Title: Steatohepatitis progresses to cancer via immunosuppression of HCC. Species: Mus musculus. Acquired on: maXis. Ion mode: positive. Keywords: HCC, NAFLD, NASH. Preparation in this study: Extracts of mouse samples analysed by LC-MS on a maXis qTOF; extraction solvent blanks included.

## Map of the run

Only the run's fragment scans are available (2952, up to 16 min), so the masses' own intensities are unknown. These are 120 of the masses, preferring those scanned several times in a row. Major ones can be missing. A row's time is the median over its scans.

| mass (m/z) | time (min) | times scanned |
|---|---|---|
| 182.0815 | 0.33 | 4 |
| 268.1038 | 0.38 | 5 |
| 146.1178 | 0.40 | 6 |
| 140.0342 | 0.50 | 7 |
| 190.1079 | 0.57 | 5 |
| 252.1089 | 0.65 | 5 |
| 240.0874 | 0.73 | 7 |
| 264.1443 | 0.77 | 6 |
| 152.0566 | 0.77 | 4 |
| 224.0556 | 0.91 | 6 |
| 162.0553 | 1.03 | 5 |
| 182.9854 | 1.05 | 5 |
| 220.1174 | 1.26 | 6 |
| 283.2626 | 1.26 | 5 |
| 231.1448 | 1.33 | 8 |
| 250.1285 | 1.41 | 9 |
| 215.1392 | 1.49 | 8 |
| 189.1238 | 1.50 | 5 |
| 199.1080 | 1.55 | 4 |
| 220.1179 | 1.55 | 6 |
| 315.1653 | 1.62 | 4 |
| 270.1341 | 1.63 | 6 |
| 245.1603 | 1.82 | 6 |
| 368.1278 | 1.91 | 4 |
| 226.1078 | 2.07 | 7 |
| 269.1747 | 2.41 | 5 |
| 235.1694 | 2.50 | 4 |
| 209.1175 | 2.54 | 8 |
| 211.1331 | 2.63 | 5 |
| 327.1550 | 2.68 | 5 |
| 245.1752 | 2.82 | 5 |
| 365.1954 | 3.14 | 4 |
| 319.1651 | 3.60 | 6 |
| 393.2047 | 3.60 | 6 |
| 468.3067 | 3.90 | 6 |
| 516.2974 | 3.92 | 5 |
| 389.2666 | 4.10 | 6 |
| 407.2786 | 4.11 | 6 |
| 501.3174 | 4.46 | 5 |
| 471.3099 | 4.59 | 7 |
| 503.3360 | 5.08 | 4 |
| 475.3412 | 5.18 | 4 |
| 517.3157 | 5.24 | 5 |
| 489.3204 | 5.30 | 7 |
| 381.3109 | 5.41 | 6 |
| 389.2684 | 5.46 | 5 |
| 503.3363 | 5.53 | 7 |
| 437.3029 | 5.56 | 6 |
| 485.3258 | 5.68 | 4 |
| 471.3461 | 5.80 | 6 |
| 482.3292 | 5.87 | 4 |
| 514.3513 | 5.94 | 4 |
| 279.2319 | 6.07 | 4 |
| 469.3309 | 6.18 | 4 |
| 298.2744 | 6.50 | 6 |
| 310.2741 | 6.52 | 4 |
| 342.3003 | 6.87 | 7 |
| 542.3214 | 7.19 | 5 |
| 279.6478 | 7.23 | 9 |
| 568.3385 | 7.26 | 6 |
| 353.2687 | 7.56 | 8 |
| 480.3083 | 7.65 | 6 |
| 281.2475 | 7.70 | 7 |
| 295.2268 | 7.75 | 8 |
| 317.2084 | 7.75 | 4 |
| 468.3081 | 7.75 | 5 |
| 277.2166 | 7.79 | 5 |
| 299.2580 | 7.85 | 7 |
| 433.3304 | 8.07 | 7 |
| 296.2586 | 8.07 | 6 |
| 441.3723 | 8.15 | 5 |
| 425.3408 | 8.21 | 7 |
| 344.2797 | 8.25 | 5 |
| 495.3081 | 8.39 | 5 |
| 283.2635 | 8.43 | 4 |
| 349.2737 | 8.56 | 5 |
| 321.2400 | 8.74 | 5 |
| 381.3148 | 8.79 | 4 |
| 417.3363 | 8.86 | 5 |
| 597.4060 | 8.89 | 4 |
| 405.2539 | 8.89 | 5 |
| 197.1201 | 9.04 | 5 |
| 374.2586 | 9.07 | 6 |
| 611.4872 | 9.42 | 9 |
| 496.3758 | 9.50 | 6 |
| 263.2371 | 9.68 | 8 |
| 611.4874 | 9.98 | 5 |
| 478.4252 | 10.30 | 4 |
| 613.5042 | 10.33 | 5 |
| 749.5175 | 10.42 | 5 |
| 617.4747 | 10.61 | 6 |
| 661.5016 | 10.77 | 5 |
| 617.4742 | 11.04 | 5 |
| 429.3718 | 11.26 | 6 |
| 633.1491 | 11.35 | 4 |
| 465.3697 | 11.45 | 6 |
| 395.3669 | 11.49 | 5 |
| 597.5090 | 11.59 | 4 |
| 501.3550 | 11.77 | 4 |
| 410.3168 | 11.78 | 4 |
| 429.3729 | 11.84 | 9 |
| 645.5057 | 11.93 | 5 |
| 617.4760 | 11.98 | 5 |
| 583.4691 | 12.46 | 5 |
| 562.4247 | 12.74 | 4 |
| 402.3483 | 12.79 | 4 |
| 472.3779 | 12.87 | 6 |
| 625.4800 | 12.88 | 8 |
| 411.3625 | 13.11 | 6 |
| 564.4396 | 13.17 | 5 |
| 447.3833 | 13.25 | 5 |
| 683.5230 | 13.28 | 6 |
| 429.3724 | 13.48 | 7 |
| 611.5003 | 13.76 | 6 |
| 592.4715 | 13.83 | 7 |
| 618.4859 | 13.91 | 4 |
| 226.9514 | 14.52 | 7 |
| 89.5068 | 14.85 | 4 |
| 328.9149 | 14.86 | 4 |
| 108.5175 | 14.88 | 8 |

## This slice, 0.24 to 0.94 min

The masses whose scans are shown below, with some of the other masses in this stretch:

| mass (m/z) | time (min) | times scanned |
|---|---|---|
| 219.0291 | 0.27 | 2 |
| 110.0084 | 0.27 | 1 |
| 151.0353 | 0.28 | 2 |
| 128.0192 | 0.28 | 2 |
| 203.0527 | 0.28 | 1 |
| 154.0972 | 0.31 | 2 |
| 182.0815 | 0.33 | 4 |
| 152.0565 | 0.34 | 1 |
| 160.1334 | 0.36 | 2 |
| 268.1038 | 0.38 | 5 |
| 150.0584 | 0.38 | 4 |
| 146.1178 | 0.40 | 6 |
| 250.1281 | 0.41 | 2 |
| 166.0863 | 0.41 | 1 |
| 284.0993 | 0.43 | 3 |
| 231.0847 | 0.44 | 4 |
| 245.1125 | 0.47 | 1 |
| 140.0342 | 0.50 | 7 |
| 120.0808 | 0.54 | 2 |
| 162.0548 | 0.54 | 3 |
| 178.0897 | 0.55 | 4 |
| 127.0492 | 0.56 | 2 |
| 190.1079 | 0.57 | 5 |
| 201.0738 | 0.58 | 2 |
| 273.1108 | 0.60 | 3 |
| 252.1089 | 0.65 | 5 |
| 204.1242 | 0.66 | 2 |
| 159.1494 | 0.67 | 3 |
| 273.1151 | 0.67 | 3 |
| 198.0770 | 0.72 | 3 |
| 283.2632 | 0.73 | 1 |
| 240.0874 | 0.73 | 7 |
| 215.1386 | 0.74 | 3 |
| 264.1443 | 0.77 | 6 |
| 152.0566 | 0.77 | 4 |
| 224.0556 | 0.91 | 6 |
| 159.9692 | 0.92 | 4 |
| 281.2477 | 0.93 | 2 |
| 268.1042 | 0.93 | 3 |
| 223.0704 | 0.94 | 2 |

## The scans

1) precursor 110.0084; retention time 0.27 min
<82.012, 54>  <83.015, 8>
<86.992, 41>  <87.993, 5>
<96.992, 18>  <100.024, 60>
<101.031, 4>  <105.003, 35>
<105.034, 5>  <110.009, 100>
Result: Likely magnesium adduct ion: MgC3H4NO2+.

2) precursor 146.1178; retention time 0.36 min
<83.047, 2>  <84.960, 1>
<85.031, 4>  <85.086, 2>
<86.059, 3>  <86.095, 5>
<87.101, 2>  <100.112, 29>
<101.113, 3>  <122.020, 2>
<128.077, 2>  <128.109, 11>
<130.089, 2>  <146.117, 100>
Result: The ion is C7H16NO2+.
Peaks: 100.112 C6H14N+; 146.117 C7H16NO2+ (precursor)

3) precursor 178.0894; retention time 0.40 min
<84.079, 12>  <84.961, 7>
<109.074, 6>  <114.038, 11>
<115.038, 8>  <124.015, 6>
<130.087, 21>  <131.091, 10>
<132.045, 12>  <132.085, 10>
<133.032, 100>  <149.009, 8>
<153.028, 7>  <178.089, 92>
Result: Likely formula C7H15NO2S ([M+H]+, ion C7H16NO2S+). Class: Carboxylic acids and derivatives.
Peaks: 114.038 C5H8NS+; 130.087 C6H12NO2+; 133.032 C5H9O2S+; 178.089 C7H16NO2S+ (precursor)
Candidates for C7H15NO2S [M+H]+, with the chance of each: 2-(ethylamino)-4-methylsulfanylbutanoic acid, CCNC(CCSC)C(=O)O (21%); other (79%)

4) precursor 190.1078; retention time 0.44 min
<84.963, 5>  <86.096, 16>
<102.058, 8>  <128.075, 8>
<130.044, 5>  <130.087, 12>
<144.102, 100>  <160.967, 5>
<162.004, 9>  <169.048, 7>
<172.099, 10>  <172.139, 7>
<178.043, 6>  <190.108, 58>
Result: The ion is C8H16NO4+. Class: Carboxylic acids and derivatives.
Peaks: 86.096 C5H12N+; 130.087 C6H12NO2+; 144.102 C7H14NO2+; 190.108 C8H16NO4+ (precursor)

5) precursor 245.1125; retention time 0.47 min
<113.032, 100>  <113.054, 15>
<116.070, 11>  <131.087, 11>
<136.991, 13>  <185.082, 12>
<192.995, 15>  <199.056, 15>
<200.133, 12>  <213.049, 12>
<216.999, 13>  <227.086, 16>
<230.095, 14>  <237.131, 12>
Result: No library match. No confident formula. Precursor loses C5H7NO3 to 116.070. Fragments with one fitting formula: 116.070 C5H10NO2+.

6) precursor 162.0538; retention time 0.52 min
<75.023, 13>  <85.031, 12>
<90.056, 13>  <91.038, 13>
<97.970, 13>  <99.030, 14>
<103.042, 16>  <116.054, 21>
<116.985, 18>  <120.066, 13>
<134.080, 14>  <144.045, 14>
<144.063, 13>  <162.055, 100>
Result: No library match. No confident formula.

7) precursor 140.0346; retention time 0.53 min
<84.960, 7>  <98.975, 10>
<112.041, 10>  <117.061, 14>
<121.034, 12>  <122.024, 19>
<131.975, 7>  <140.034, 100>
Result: Likely formula C6H5NO3 ([M+H]+, ion C6H6NO3+).

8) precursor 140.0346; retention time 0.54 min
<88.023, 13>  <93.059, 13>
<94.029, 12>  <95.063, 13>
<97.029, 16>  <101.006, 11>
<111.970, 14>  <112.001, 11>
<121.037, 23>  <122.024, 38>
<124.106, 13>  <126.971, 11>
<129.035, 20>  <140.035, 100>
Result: Likely formula C6H5NO3 ([M+H]+, ion C6H6NO3+).

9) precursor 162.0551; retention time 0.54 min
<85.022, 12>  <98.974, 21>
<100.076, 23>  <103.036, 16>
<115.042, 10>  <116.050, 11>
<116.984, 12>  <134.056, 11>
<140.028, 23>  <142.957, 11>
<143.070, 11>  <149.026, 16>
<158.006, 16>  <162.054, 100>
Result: Tentative composition C9H8NO2+.

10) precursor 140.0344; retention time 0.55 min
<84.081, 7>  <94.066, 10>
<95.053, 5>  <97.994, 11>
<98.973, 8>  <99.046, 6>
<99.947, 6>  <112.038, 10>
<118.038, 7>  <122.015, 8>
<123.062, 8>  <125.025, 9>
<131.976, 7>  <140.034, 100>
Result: The ion is C6H6NO3+. This scan alone may not settle the call.

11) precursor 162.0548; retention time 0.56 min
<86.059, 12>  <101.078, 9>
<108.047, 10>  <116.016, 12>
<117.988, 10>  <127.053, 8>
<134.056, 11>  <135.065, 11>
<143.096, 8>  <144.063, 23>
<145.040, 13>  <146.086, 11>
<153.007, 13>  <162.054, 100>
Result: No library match. No confident formula. Fragments with one fitting formula: 86.059 C4H8NO+.

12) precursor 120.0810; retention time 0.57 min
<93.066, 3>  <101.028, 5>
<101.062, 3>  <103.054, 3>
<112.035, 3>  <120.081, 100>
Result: The ion is C8H10N+.

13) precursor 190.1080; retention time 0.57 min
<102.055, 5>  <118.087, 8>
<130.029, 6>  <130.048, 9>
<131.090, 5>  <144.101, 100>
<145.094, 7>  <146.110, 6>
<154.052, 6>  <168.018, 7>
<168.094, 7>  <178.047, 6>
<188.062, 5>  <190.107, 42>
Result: Tentative composition C8H16NO4+. Class: Carboxylic acids and derivatives.
Peaks: 102.055 C4H8NO2+; 144.101 C7H14NO2+; 190.107 C8H16NO4+ (precursor)

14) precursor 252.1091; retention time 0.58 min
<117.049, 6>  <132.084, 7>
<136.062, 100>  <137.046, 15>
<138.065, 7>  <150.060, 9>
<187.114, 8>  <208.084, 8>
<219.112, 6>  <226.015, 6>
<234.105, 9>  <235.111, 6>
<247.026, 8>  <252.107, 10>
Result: Likely formula C10H13N5O3 ([M+H]+, ion C10H14N5O3+).
Peaks: 136.062 C5H6N5+; 137.046 C5H5N4O+; 252.107 C10H14N5O3+ (precursor)
Candidates for C10H13N5O3 [M+H]+, with the chance of each: cordycepin, Nc1ncnc2c1ncn2C1OC(CO)CC1O (25%); Deoxyadenosine, Nc1ncnc2c1ncn2C1CC(O)C(CO)O1 (6%); 5'-deoxyadenosine, CC1OC(n2cnc3c(N)ncnc32)C(O)C1O (5%); Oxetanocin A, Nc1ncnc2c1ncn2C1OC(CO)C1CO (3%); other (61%)

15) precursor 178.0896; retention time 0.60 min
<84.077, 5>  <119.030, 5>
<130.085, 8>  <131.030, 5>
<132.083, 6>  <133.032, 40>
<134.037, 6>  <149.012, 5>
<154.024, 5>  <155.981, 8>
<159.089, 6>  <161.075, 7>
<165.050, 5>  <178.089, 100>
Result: The ion is C7H16NO2S+.

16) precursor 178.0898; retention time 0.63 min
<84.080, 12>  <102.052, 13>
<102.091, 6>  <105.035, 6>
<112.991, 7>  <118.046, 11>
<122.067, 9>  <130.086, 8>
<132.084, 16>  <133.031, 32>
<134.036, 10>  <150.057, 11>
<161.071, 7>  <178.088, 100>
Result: Likely formula C7H15NO2S ([M+H]+, ion C7H16NO2S+).

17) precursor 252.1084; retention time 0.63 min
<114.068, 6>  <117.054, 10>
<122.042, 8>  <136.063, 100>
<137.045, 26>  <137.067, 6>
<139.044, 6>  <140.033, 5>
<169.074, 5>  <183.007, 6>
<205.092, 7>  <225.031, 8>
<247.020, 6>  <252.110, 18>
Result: Likely formula C10H13N5O3 ([M+H]+, ion C10H14N5O3+). This scan alone may not settle the call.
Peaks: 117.054 C5H9O3+; 136.063 C7H8N2O+•; 137.045 C5H5N4O+; 252.110 C10H14N5O3+ (precursor)
Candidates for C10H13N5O3 [M+H]+, with the chance of each: cordycepin, Nc1ncnc2c1ncn2C1OC(CO)CC1O (6%); 5'-deoxyadenosine, CC1OC(n2cnc3c(N)ncnc32)C(O)C1O (4%); Oxetanocin A, Nc1ncnc2c1ncn2C1OC(CO)C1CO (3%); other (87%)

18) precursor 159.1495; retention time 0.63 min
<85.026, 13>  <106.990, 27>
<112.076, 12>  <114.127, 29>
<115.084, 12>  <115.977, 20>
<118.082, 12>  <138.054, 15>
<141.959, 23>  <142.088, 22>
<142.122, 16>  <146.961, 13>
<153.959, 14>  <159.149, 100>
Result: Likely formula C8H18N2O ([M+H]+, ion C8H19N2O+). Some main peaks are unassigned, so the spectrum may be mixed.

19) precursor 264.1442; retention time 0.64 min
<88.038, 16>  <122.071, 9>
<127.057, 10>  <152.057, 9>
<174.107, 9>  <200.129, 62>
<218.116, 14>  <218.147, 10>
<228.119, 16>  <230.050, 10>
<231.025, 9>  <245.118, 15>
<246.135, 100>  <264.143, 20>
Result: The ion is C11H22NO6+. This scan alone may not settle the call.

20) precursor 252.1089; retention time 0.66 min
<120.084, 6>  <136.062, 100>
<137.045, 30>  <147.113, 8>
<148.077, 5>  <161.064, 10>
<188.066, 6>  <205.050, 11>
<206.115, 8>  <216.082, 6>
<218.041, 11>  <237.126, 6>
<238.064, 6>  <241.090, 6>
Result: [M+H]+ of C10H13N5O3; best candidate, uncertain: cordycepin, Nc1ncnc2c1ncn2C1OC(CO)CC1O.
Peaks: 136.062 C5H6N5+; 137.045 C5H5N4O+
Candidates for C10H13N5O3 [M+H]+, with the chance of each: cordycepin, Nc1ncnc2c1ncn2C1OC(CO)CC1O (57%); 5'-deoxyadenosine, CC1OC(n2cnc3c(N)ncnc32)C(O)C1O (5%); other (38%)

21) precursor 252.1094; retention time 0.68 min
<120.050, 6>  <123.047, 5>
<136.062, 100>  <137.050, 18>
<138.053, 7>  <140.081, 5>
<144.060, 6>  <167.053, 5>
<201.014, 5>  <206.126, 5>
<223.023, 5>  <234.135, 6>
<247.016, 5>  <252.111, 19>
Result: [M+H]+ of C10H13N5O3; a weak lead is cordycepin, Nc1ncnc2c1ncn2C1OC(CO)CC1O or something close to it.
Peaks: 136.062 C5H6N5+; 140.081 C6H10N3O+; 252.111 C10H14N5O3+ (precursor)
Candidates for C10H13N5O3 [M+H]+, with the chance of each: cordycepin, Nc1ncnc2c1ncn2C1OC(CO)CC1O (34%); other (66%)

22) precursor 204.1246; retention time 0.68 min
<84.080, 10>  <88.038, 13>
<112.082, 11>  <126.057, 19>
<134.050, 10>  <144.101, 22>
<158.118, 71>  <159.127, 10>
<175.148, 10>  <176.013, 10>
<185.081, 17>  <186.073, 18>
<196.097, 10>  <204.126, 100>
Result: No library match. No confident formula. Precursor loses CH2O2 to 158.118. Fragments with one fitting formula: 84.080 C5H10N+.

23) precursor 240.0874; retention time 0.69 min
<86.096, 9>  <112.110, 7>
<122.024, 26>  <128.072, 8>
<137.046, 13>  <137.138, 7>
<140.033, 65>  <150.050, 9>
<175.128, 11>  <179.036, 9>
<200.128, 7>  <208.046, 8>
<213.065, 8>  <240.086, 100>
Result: Likely formula C11H13NO5 ([M+H]+, ion C11H14NO5+). This scan alone may not settle the call.
Peaks: 122.024 C6H4NO2+; 137.046 C7H7NO2+•; 140.033 C6H6NO3+; 240.086 C11H14NO5+ (precursor)

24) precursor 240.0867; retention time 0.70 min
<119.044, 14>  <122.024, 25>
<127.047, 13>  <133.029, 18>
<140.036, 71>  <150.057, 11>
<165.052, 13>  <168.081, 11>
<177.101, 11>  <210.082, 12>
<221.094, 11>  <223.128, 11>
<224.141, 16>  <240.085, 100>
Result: Tentative composition C11H14NO5+. This scan alone may not settle the call. Some main peaks are unassigned, so the spectrum may be mixed.

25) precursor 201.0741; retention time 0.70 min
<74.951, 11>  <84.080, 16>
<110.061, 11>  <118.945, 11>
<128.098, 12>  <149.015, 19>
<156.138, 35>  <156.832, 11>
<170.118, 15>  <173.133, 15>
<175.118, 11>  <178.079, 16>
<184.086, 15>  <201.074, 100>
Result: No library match. No confident formula.

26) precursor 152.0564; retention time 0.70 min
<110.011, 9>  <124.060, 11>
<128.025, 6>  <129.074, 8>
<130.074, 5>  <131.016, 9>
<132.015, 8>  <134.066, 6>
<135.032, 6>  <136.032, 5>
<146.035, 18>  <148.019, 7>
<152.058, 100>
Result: Tentative composition C5H6N5O+. This scan alone may not settle the call.

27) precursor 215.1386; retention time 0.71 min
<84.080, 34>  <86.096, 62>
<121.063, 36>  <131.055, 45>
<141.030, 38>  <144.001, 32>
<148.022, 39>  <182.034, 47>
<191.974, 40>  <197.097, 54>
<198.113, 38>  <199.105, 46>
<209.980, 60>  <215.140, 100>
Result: Tentative composition C10H19N2O3+. Some main peaks are unassigned, so the spectrum may be mixed.

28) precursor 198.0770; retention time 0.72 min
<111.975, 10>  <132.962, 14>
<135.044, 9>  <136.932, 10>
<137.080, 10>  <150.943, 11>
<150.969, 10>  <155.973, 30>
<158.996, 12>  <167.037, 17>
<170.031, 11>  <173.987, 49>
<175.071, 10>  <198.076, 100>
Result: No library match. No confident formula.

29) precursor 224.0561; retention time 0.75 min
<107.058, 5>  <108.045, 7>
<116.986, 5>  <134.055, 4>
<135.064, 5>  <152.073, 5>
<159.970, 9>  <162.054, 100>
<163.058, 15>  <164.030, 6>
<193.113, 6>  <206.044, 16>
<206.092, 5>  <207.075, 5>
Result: Likely formula C10H9NO5 ([M+H]+, ion C10H10NO5+). This scan alone may not settle the call.
Peaks: 108.045 C6H6NO+; 162.054 C9H8NO2+; 206.044 C10H8NO4+
Candidates for C10H9NO5 [M+H]+, with the chance of each: 2,3-dihydro-3,5-dihydroxy-2-oxo-3-indoleacetic acid, O=C(O)CC1(O)C(=O)Nc2ccc(O)cc21 (32%); 3-(2-carboxyethanimidoyl)-2-hydroxybenzoic acid, N=C(CC(=O)O)c1cccc(C(=O)O)c1O (3%); other (65%)

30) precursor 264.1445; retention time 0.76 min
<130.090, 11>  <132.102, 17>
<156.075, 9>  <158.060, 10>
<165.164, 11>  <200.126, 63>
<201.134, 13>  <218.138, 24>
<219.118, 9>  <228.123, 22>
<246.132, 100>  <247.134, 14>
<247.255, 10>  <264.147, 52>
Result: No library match. No confident formula. Precursor loses 2 H2O to 228.123, CH2O2 to 218.138, C5H8O4 to 132.102. Fragments with one fitting formula: 132.102 C6H14NO2+.

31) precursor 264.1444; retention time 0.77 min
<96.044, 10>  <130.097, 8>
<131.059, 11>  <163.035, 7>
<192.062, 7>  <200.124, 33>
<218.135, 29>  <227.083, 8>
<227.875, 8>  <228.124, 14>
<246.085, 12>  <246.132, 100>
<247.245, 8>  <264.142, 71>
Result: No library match. No confident formula. Precursor loses 2 H2O to 228.124. Fragments with one fitting formula: 130.097 C5H12N3O+.

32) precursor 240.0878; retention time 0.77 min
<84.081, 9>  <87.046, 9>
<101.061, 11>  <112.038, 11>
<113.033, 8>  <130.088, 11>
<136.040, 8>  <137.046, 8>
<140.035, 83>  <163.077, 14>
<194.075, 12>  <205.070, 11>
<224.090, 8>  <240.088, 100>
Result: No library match. No confident formula. Fragments with one fitting formula: 84.081 C5H10N+.

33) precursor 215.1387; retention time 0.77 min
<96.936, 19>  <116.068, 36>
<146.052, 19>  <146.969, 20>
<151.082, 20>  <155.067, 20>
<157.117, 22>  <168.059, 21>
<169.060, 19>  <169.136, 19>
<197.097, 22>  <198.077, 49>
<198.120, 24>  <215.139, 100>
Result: Tentative composition C10H19N2O3+. This scan alone may not settle the call. Some main peaks are unassigned, so the spectrum may be mixed.

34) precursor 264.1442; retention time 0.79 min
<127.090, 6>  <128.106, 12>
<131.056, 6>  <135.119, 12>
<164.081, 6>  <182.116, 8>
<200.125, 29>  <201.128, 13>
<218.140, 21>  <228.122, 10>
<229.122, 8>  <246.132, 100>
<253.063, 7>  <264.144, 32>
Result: Tentative composition C11H22NO6+.
Peaks: 228.122 C11H18NO4+; 246.132 C11H20NO5+; 264.144 C11H22NO6+ (precursor)

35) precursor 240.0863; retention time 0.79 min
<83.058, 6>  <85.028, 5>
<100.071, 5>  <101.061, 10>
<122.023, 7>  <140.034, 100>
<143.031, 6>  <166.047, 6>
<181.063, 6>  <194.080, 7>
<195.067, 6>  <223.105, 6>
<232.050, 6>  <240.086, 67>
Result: Likely formula C11H13NO5 ([M+H]+, ion C11H14NO5+).
Peaks: 85.028 C4H5O2+; 122.023 C6H4NO2+; 140.034 C6H6NO3+; 194.080 C10H12NO3+; 240.086 C11H14NO5+ (precursor)

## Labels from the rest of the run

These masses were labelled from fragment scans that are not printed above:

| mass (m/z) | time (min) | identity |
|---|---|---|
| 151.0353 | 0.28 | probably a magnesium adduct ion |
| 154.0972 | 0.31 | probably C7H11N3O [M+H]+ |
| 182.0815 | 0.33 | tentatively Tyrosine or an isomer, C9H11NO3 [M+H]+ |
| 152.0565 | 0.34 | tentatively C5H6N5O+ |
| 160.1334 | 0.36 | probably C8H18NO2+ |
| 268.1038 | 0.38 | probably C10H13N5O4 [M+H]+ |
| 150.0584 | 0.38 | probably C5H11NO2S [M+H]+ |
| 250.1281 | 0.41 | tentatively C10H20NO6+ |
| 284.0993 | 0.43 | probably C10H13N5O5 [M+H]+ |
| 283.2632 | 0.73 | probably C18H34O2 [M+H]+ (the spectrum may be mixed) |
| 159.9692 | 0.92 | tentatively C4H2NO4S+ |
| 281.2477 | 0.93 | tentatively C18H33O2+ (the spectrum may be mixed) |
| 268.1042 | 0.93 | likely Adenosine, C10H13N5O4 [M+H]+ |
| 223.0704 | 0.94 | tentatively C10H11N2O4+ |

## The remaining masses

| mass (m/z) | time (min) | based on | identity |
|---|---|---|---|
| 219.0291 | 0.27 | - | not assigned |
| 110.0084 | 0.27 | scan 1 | probably a magnesium adduct ion |
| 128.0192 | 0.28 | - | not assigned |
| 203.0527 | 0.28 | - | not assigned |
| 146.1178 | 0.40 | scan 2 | C7H16NO2+ |
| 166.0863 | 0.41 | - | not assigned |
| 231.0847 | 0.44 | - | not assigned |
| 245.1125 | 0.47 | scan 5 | not assigned |
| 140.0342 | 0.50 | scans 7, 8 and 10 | probably C6H5NO3 [M+H]+ |
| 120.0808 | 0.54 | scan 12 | probably C8H10N+ |
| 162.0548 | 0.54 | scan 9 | tentatively C9H8NO2+ |
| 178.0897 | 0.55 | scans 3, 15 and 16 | probably C7H15NO2S [M+H]+ |
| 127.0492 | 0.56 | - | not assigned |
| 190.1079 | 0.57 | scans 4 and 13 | C8H16NO4+ |
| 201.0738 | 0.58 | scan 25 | not assigned |
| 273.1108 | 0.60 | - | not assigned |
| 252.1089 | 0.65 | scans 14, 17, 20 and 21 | tentatively cordycepin, C10H13N5O3 [M+H]+ |
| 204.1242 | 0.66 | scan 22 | not assigned |
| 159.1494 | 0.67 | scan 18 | probably C8H18N2O [M+H]+ (the spectrum may be mixed) |
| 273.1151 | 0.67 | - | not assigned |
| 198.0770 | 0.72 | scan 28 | not assigned |
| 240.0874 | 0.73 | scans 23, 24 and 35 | probably C11H13NO5 [M+H]+ |
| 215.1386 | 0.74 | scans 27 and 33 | tentatively C10H19N2O3+ (the spectrum may be mixed) |
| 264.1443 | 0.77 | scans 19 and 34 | probably C11H22NO6+ |
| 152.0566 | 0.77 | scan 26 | tentatively C5H6N5O+ |
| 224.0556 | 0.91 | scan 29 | probably C10H9NO5 [M+H]+ |